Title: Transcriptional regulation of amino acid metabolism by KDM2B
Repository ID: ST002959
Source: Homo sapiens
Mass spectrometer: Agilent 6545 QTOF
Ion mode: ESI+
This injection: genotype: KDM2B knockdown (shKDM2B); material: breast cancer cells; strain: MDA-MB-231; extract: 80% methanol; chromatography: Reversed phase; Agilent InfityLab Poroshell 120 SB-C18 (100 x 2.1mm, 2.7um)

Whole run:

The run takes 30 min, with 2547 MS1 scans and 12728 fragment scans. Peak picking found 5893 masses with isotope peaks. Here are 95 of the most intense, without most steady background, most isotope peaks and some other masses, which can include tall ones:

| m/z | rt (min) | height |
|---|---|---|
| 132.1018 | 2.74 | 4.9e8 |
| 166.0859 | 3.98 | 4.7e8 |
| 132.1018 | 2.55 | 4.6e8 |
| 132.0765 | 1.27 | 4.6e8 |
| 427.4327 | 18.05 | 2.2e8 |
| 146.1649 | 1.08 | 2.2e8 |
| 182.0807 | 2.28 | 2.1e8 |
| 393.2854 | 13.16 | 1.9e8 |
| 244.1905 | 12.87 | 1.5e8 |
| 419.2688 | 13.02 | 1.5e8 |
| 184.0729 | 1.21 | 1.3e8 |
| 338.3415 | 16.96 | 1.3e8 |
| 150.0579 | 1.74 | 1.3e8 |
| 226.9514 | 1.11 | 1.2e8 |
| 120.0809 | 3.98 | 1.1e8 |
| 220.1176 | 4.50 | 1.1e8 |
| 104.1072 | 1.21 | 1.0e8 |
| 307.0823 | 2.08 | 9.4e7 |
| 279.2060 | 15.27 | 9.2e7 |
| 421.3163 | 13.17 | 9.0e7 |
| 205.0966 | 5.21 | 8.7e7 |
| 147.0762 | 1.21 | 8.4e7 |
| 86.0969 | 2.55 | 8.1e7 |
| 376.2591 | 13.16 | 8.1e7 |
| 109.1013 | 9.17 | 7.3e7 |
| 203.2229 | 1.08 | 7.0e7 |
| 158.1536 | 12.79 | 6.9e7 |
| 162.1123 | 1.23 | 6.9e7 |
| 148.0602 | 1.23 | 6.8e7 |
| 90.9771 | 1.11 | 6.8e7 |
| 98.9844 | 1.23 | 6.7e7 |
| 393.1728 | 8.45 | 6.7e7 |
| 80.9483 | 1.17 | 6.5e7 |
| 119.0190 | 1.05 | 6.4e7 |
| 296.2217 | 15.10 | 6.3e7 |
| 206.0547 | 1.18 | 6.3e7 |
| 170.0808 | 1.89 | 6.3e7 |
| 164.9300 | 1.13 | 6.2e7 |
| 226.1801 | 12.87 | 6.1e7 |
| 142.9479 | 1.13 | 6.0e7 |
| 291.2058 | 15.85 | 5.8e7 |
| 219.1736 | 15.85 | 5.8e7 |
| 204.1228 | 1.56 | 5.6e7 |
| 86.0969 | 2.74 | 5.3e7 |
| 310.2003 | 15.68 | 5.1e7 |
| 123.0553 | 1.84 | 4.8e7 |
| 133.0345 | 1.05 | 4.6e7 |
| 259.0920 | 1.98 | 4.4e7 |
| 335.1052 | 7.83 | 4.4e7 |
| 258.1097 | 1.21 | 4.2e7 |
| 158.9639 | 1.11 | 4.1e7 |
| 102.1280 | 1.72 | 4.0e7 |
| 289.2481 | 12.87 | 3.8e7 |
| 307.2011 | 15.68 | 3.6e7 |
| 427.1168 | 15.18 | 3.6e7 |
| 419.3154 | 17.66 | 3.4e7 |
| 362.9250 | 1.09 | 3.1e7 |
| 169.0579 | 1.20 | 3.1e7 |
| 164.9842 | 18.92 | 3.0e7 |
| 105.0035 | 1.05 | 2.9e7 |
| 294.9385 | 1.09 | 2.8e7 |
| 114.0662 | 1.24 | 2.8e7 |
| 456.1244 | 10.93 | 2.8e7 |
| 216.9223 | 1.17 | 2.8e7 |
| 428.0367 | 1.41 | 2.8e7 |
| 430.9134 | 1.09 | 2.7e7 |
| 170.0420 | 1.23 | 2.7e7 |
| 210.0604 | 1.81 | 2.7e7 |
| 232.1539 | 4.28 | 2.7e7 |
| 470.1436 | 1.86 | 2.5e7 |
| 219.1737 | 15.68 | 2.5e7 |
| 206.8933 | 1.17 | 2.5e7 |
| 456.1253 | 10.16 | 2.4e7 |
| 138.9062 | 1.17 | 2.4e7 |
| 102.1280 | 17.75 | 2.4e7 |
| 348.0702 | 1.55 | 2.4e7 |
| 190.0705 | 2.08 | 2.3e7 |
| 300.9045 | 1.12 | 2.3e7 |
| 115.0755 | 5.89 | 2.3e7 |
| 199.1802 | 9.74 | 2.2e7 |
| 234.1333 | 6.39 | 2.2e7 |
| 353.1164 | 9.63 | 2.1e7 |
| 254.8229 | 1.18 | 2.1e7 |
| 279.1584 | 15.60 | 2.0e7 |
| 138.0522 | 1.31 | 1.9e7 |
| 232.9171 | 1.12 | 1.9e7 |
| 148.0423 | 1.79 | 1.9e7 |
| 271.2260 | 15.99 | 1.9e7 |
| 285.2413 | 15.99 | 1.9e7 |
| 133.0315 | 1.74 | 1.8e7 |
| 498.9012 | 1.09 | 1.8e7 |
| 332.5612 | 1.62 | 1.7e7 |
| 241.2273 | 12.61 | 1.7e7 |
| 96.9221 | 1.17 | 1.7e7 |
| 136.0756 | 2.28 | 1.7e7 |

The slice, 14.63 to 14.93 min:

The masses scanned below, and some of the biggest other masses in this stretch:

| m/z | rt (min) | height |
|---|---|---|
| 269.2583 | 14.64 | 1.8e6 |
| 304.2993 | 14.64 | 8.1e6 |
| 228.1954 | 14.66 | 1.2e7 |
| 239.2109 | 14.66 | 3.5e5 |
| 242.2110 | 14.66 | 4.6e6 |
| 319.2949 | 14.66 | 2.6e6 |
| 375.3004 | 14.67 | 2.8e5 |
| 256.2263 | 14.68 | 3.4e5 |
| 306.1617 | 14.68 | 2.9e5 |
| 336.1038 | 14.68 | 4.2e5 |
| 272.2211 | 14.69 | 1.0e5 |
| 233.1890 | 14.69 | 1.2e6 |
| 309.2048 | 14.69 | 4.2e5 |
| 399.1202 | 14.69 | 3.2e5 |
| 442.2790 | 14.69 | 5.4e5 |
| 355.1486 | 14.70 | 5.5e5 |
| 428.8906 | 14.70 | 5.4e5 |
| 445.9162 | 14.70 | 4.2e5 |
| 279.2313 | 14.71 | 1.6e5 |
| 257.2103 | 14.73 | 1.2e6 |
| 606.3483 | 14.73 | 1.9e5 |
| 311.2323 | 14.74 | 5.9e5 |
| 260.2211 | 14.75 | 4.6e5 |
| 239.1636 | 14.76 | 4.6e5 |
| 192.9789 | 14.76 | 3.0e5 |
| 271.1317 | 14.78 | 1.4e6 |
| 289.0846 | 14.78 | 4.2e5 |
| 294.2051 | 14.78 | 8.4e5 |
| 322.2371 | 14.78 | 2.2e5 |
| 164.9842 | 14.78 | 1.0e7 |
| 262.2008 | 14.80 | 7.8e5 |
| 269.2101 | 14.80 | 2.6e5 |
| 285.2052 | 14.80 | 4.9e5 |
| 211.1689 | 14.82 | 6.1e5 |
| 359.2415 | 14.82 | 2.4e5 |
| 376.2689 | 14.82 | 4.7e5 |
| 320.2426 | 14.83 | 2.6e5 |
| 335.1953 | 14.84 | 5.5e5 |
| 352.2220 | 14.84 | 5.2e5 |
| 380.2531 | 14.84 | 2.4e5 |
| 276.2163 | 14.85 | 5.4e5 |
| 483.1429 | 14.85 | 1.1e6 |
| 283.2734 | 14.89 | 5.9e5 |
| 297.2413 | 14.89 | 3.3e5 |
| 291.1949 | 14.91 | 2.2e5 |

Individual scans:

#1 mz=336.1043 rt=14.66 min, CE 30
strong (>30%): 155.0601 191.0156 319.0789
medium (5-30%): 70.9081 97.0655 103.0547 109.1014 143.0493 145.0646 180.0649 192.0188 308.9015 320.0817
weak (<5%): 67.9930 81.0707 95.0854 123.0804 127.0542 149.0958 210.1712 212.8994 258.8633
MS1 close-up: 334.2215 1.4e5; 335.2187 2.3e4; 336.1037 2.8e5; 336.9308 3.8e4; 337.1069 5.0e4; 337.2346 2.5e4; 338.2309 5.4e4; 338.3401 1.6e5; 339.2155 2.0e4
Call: C20H18NO2S+; most likely C20H14O2S as [M+NH4]+. No structure assigned.

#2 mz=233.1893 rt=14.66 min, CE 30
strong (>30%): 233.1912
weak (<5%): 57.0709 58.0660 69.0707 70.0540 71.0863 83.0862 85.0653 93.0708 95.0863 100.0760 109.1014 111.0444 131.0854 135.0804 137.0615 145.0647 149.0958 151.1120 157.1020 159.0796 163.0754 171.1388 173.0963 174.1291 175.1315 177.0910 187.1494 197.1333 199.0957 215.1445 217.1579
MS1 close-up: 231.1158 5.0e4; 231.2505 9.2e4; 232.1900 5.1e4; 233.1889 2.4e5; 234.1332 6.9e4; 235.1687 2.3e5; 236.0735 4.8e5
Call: Ion formula probably C16H25O+.

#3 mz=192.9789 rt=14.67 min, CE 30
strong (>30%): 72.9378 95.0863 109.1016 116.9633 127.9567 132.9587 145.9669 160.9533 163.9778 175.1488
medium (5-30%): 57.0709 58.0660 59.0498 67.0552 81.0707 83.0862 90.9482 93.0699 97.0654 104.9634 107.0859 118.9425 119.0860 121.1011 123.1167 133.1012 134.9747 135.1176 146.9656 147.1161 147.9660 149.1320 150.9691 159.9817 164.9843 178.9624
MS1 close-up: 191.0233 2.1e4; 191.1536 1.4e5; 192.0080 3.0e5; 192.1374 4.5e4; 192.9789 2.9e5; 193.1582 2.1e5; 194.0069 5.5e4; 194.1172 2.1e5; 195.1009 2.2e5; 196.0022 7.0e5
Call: Likely inorganic or metal-containing ion. (p = 0.80)

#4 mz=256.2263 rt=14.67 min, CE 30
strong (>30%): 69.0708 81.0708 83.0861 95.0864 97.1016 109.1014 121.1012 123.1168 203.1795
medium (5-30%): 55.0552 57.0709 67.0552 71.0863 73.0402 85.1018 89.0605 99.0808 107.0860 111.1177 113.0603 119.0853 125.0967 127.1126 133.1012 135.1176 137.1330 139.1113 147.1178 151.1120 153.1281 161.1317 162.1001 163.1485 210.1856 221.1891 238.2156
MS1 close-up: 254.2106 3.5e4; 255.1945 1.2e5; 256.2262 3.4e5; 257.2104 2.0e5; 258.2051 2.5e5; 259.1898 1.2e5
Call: Ion formula C15H30NO2+; adduct and structure open. (p = 1.00).
Annotated peaks: 210.1856: C13H24NO+ (loss of C2H6O) | 203.1795: C15H23+ (loss of 2 H2O + NH3) | 163.1485: C12H19+ | 153.1281: C10H17O+ | 139.1113: C9H15O+ | 137.1330: C10H17+ | 135.1176: C10H15+ | 133.1012: C10H13+ | 127.1126: C8H15O+ | 125.0967: C8H13O+ | 123.1168: C9H15+ | 121.1012: C9H13+ | 119.0853: C9H11+ | 113.0603: C6H9O2+ | 111.1177: C8H15+ | 109.1014: C8H13+ | 107.0860: C8H11+ | 99.0808: C6H11O+ | 97.1016: C7H13+ | 95.0864: C7H11+ | 85.1018: C6H13+ | 83.0861: C6H11+ | 81.0708: C6H9+ | 71.0863: C5H11+ | 69.0708: C5H9+ | 67.0552: C5H7+ | 57.0709: C4H9+ | 55.0552: C4H7+

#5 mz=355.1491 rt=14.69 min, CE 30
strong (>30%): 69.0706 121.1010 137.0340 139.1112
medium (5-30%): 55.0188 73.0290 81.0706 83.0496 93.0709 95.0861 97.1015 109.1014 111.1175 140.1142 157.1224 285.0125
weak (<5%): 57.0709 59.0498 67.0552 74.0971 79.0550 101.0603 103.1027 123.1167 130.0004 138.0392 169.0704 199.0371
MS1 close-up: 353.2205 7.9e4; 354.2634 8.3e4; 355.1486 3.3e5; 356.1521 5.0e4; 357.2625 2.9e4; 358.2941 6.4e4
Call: Ion formula probably C16H23N2O7+. This spectrum alone may not be enough to confirm it.

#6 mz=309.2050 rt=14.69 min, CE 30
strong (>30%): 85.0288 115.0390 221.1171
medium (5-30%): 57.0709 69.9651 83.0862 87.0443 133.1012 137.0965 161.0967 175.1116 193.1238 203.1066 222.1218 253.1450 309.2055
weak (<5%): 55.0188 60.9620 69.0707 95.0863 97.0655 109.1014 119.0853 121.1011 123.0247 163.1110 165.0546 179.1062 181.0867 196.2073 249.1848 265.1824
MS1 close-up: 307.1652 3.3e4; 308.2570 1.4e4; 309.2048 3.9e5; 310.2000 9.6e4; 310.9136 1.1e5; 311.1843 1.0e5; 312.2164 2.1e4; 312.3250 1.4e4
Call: C18H29O4+; most likely C18H28O4 as [M+H]+. No structure assigned. (p = 0.83).
Annotated peaks: 309.2055: C18H29O4+ precursor | 253.1450: C14H21O4+ (loss of C4H8) | 221.1171: C13H17O3+ (loss of C5H12O) | 193.1238: C12H17O2+ | 175.1116: C12H15O+ | 165.0546: C9H9O3+ | 161.0967: C11H13O+ | 137.0965: C9H13O+ | 133.1012: C10H13+ | 115.0390: C5H7O3+ | 87.0443: C4H7O2+ | 85.0288: C4H5O2+ | 83.0862: C6H11+ | 57.0709: C4H9+

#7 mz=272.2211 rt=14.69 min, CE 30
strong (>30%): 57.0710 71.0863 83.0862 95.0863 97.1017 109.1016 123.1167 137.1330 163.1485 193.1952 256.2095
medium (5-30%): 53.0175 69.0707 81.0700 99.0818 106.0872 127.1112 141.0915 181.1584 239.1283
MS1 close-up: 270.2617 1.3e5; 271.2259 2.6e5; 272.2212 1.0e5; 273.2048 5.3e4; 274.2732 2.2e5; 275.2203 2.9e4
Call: Ion formula C15H30NO3+; adduct and structure open. (p = 1.00).
Annotated peaks: 193.1952: C14H25+ (loss of CH5NO3) | 181.1584: C12H21O+ (loss of C3H9NO2) | 163.1485: C12H19+ | 141.0915: C8H13O2+ | 137.1330: C10H17+ | 127.1112: C8H15O+ | 123.1167: C9H15+ | 109.1016: C8H13+ | 99.0818: C6H11O+ | 97.1017: C7H13+ | 95.0863: C7H11+ | 83.0862: C6H11+ | 81.0700: C6H9+ | 71.0863: C5H11+ | 69.0707: C5H9+ | 57.0710: C4H9+

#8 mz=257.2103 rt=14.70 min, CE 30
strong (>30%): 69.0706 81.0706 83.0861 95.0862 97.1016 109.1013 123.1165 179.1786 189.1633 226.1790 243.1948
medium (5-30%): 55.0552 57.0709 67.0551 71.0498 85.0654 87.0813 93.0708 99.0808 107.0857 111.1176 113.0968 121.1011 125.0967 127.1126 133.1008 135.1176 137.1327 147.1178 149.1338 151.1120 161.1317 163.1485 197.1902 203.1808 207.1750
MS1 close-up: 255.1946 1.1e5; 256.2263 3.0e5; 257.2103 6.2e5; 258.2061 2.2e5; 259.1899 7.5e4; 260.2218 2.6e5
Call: C15H29O3+; most likely C15H28O3 as [M+H]+. No structure assigned. (p = 0.97).
Annotated peaks: 207.1750: C14H23O+ | 203.1808: C15H23+ (loss of 3 H2O) | 197.1902: C13H25O+ (loss of C2H4O2) | 163.1485: C12H19+ | 137.1327: C10H17+ | 135.1176: C10H15+ | 133.1008: C10H13+ | 127.1126: C8H15O+ | 125.0967: C8H13O+ | 123.1165: C9H15+ | 121.1011: C9H13+ | 113.0968: C7H13O+ | 111.1176: C8H15+ | 109.1013: C8H13+ | 107.0857: C8H11+ | 99.0808: C6H11O+ | 97.1016: C7H13+ | 95.0862: C7H11+ | 93.0708: C7H9+ | 87.0813: C5H11O+ | 85.0654: C5H9O+ | 83.0861: C6H11+ | 81.0706: C6H9+ | 71.0498: C4H7O+ | 69.0706: C5H9+ | 67.0551: C5H7+ | 57.0709: C4H9+ | 55.0552: C4H7+
Chance of each structure for C15H28O3 [M+H]+: methyl 12-oxotetradecanoate, CCC(=O)CCCCCCCCCCC(=O)OC: 15% | other: 85%

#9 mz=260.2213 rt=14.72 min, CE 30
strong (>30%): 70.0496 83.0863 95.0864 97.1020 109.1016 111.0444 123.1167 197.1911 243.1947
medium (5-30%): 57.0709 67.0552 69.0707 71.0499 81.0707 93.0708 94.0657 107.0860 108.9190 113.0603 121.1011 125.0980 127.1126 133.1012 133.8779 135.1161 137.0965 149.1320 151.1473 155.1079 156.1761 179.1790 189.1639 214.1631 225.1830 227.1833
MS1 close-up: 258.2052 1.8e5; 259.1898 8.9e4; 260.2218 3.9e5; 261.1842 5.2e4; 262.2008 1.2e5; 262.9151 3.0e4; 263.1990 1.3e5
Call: Ion formula C14H30NO3+; adduct and structure open. (p = 1.00).
Annotated peaks: 197.1911: C13H25O+ (loss of CH5NO2) | 189.1639: C14H21+ | 156.1761: C10H22N+ | 149.1320: C11H17+ | 137.0965: C9H13O+ | 133.1012: C10H13+ | 127.1126: C8H15O+ | 123.1167: C9H15+ | 121.1011: C9H13+ | 113.0603: C6H9O2+ | 111.0444: C6H7O2+ | 109.1016: C8H13+ | 107.0860: C8H11+ | 97.1020: C7H13+ | 95.0864: C7H11+ | 93.0708: C7H9+ | 83.0863: C6H11+ | 81.0707: C6H9+ | 71.0499: C4H7O+ | 69.0707: C5H9+ | 67.0552: C5H7+ | 57.0709: C4H9+

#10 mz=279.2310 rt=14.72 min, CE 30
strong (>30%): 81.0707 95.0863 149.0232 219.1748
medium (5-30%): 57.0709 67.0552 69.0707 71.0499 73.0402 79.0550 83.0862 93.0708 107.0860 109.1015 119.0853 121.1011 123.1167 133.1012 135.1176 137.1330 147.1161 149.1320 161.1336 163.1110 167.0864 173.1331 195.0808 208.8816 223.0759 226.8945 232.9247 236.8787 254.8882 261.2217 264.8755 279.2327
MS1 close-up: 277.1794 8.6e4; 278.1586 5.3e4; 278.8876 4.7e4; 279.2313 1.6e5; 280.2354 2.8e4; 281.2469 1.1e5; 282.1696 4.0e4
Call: Ion formula C18H31O2+; adduct and structure open. (p = 0.96).
Annotated peaks: 279.2327: C18H31O2+ precursor | 261.2217: C18H29O+ (loss of H2O) | 219.1748: C15H23O+ (loss of C3H8O) | 161.1336: C12H17+ | 149.1320: C11H17+ | 137.1330: C10H17+ | 135.1176: C10H15+ | 133.1012: C10H13+ | 123.1167: C9H15+ | 121.1011: C9H13+ | 119.0853: C9H11+ | 109.1015: C8H13+ | 107.0860: C8H11+ | 95.0863: C7H11+ | 93.0708: C7H9+ | 83.0862: C6H11+ | 81.0707: C6H9+ | 79.0550: C6H7+ | 71.0499: C4H7O+ | 69.0707: C5H9+ | 67.0552: C5H7+ | 57.0709: C4H9+

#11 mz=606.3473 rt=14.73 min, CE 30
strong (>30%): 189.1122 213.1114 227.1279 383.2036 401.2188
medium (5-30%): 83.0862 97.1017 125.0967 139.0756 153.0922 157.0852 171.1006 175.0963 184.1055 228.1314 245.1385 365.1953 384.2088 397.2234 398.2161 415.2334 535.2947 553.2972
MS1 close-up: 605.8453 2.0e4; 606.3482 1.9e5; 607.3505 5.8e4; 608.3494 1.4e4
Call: Ion formula probably C29H52NO12+.
Annotated peaks: 415.2334: C21H35O8+ | 401.2188: C20H33O8+ | 397.2234: C21H33O7+ | 245.1385: C12H21O5+ | 227.1279: C12H19O4+ | 189.1122: C9H17O4+ | 175.0963: C8H15O4+ | 153.0922: C9H13O2+ | 139.0756: C8H11O2+ | 125.0967: C8H13O+ | 97.1017: C7H13+ | 83.0862: C6H11+

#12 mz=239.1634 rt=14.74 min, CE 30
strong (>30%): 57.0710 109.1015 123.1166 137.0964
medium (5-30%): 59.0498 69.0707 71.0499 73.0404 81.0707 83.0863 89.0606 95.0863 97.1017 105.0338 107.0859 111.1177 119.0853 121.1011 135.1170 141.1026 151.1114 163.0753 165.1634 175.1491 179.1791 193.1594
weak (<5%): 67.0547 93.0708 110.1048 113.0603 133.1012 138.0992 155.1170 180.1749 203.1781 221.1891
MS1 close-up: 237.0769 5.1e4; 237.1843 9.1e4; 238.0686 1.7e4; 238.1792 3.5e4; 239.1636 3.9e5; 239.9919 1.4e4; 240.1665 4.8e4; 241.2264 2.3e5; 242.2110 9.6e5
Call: C14H23O3+; most likely C14H22O3 as [M+H]+. No structure assigned. (p = 0.91).
Annotated peaks: 193.1594: C13H21O+ (loss of CH2O2) | 175.1491: C13H19+ (loss of CH2O2 + H2O) | 165.1634: C12H21+ (loss of C2H2O3) | 151.1114: C10H15O+ (loss of C4H8O2) | 137.0964: C9H13O+ | 135.1170: C10H15+ | 133.1012: C10H13+ | 123.1166: C9H15+ | 121.1011: C9H13+ | 119.0853: C9H11+ | 113.0603: C6H9O2+ | 111.1177: C8H15+ | 109.1015: C8H13+ | 107.0859: C8H11+ | 105.0338: C7H5O+ | 97.1017: C7H13+ | 95.0863: C7H11+ | 93.0708: C7H9+ | 83.0863: C6H11+ | 81.0707: C6H9+ | 71.0499: C4H7O+ | 69.0707: C5H9+ | 67.0547: C5H7+ | 59.0498: C3H7O+ | 57.0710: C4H9+

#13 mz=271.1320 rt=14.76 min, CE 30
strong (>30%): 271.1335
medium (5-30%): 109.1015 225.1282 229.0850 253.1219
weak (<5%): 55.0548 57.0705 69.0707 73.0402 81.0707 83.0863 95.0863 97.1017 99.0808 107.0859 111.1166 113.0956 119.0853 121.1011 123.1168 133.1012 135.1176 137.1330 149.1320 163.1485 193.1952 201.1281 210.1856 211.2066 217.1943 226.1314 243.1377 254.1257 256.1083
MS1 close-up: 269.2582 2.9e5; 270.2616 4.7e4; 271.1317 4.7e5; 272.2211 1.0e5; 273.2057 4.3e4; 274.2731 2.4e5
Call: C17H19O3+; most likely C17H18O3 as [M+H]+. No structure assigned.

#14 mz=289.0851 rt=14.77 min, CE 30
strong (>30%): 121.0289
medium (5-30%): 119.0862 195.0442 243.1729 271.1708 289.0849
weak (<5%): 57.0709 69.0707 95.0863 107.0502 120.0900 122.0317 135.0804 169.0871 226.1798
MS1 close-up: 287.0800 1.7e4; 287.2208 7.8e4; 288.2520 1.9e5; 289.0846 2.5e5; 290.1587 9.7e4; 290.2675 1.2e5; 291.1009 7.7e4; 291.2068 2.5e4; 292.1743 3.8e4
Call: C19H13O3+; most likely C19H12O3 as [M+H]+. No structure assigned. (p = 0.83).
Annotated peaks: 289.0849: C19H13O3+ precursor | 195.0442: C13H7O2+ (loss of C6H6O) | 121.0289: C7H5O2+
Chance of each structure for C19H12O3 [M+H]+: O=C(c1ccc2oc3ccccc3c2c1)c1ccccc1O (in silico): 6% | O=C(c1ccc(O)cc1)c1ccc2oc3ccccc3c2c1 (in silico): 3% | O=C(c1ccc(O)cc1)c1cc2c(ccc3ccccc32)o1 (in silico): 3% | other: 88%

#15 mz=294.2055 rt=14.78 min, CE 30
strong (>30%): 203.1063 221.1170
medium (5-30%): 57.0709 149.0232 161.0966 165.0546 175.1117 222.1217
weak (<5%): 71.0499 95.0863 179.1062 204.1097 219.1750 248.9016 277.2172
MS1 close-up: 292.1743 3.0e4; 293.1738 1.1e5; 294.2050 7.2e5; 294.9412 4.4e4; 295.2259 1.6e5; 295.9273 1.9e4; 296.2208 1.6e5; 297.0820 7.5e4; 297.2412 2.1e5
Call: Ion formula C17H28NO3+; adduct and structure open. (p = 1.00).
Annotated peaks: 221.1170: C13H17O3+ (loss of C4H11N) | 175.1117: C12H15O+ | 165.0546: C9H9O3+ | 161.0966: C11H13O+ | 149.0232: C8H5O3+ | 57.0709: C4H9+

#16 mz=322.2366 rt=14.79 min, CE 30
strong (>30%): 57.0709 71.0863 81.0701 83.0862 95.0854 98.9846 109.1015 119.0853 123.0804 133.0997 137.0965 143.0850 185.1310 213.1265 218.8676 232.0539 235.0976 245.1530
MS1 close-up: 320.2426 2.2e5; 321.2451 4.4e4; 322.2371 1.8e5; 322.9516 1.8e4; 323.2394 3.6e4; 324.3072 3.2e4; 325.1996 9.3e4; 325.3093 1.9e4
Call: Ion formula probably C19H32NO3+.

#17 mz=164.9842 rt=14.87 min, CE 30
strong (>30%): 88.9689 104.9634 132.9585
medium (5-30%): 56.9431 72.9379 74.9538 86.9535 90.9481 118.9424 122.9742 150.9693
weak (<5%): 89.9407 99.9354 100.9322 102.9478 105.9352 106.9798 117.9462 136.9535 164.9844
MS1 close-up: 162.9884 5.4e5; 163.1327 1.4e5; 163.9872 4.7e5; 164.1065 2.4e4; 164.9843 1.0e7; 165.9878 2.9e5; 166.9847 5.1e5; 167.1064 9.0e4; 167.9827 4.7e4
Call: Likely inorganic or metal-containing ion. (p = 0.80)

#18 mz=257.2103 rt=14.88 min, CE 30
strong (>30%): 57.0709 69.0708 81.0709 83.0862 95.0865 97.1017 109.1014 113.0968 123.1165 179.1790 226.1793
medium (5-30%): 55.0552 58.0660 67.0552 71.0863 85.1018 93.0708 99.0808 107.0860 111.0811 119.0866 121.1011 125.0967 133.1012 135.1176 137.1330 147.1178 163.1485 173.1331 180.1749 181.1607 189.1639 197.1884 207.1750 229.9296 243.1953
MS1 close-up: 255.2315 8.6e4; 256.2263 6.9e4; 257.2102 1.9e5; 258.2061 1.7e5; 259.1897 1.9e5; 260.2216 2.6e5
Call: C15H29O3+; most likely C15H28O3 as [M+H]+. No structure assigned. (p = 0.93).
Annotated peaks: 207.1750: C14H23O+ | 189.1639: C14H21+ | 173.1331: C13H17+ | 163.1485: C12H19+ | 137.1330: C10H17+ | 135.1176: C10H15+ | 133.1012: C10H13+ | 125.0967: C8H13O+ | 123.1165: C9H15+ | 121.1011: C9H13+ | 119.0866: C9H11+ | 113.0968: C7H13O+ | 111.0811: C7H11O+ | 109.1014: C8H13+ | 107.0860: C8H11+ | 99.0808: C6H11O+ | 97.1017: C7H13+ | 95.0865: C7H11+ | 93.0708: C7H9+ | 85.1018: C6H13+ | 83.0862: C6H11+ | 81.0709: C6H9+ | 71.0863: C5H11+ | 69.0708: C5H9+ | 67.0552: C5H7+ | 57.0709: C4H9+ | 55.0552: C4H7+

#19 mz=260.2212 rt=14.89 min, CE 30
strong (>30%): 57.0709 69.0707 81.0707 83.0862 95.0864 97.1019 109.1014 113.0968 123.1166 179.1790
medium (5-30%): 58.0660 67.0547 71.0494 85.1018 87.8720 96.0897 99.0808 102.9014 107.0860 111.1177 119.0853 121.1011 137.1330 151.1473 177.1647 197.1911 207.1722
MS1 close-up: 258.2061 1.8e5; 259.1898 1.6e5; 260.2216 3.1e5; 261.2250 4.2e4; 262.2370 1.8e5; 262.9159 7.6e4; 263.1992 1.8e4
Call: C14H30NO3+; most likely C14H26O3 as [M+NH4]+. No structure assigned. (p = 0.96).
Annotated peaks: 197.1911: C13H25O+ (loss of CH5NO2) | 177.1647: C13H21+ | 137.1330: C10H17+ | 123.1166: C9H15+ | 121.1011: C9H13+ | 119.0853: C9H11+ | 113.0968: C7H13O+ | 111.1177: C8H15+ | 109.1014: C8H13+ | 107.0860: C8H11+ | 99.0808: C6H11O+ | 97.1019: C7H13+ | 95.0864: C7H11+ | 85.1018: C6H13+ | 83.0862: C6H11+ | 81.0707: C6H9+ | 71.0494: C4H7O+ | 69.0707: C5H9+ | 67.0547: C5H7+ | 57.0709: C4H9+

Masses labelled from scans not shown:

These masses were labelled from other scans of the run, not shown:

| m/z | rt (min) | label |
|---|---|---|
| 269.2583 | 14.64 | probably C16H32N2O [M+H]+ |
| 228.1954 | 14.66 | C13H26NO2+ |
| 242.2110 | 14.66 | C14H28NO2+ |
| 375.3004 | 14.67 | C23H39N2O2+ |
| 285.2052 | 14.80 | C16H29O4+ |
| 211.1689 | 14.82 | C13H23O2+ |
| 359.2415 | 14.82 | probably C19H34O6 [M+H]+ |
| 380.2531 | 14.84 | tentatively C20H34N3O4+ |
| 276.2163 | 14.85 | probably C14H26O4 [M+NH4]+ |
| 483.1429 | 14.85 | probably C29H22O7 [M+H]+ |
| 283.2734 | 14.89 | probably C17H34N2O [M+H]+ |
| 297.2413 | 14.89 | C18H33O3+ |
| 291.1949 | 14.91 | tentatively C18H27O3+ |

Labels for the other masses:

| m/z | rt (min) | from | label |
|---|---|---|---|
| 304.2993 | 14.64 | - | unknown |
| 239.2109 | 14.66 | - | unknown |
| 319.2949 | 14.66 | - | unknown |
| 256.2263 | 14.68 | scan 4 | C15H30NO2+ |
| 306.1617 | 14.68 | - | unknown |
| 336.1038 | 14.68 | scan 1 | probably C20H14O2S [M+NH4]+ |
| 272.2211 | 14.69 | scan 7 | C15H30NO3+ |
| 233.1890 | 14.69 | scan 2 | tentatively C16H25O+ |
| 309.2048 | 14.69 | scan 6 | probably C18H28O4 [M+H]+ |
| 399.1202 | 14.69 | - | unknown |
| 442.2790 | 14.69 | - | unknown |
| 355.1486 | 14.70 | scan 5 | tentatively C16H23N2O7+ |
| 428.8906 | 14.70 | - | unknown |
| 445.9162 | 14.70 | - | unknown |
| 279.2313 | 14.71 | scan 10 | C18H31O2+ |
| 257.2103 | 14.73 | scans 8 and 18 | probably C15H28O3 [M+H]+ |
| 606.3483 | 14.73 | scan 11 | tentatively C29H52NO12+ |
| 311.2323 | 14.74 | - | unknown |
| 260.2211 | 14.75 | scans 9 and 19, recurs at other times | probably C14H26O3 [M+NH4]+ (perhaps background, or a peak's tail) |
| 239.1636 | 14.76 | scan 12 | probably C14H22O3 [M+H]+ |
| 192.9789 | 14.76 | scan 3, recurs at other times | probably an inorganic or metal-containing ion (perhaps background, or a peak's tail) |
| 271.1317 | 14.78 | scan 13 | probably C17H18O3 [M+H]+ |
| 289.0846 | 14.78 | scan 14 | probably C19H12O3 [M+H]+ |
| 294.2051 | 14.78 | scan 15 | C17H28NO3+ |
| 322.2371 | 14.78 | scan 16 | tentatively C19H32NO3+ |
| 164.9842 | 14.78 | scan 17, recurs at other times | probably an inorganic or metal-containing ion (perhaps background, or a peak's tail) |
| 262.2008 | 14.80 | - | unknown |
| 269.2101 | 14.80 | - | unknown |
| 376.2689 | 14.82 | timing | probably [M+NH4]+ of the molecule that gives 359.2415 (C19H34O6) |
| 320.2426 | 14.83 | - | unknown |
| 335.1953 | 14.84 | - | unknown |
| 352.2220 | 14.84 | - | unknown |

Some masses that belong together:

- At 14.82 min, 2 masses probably come from one molecule, C19H34O6: 359.2415 [M+H]+ and 376.2689 [M+NH4]+.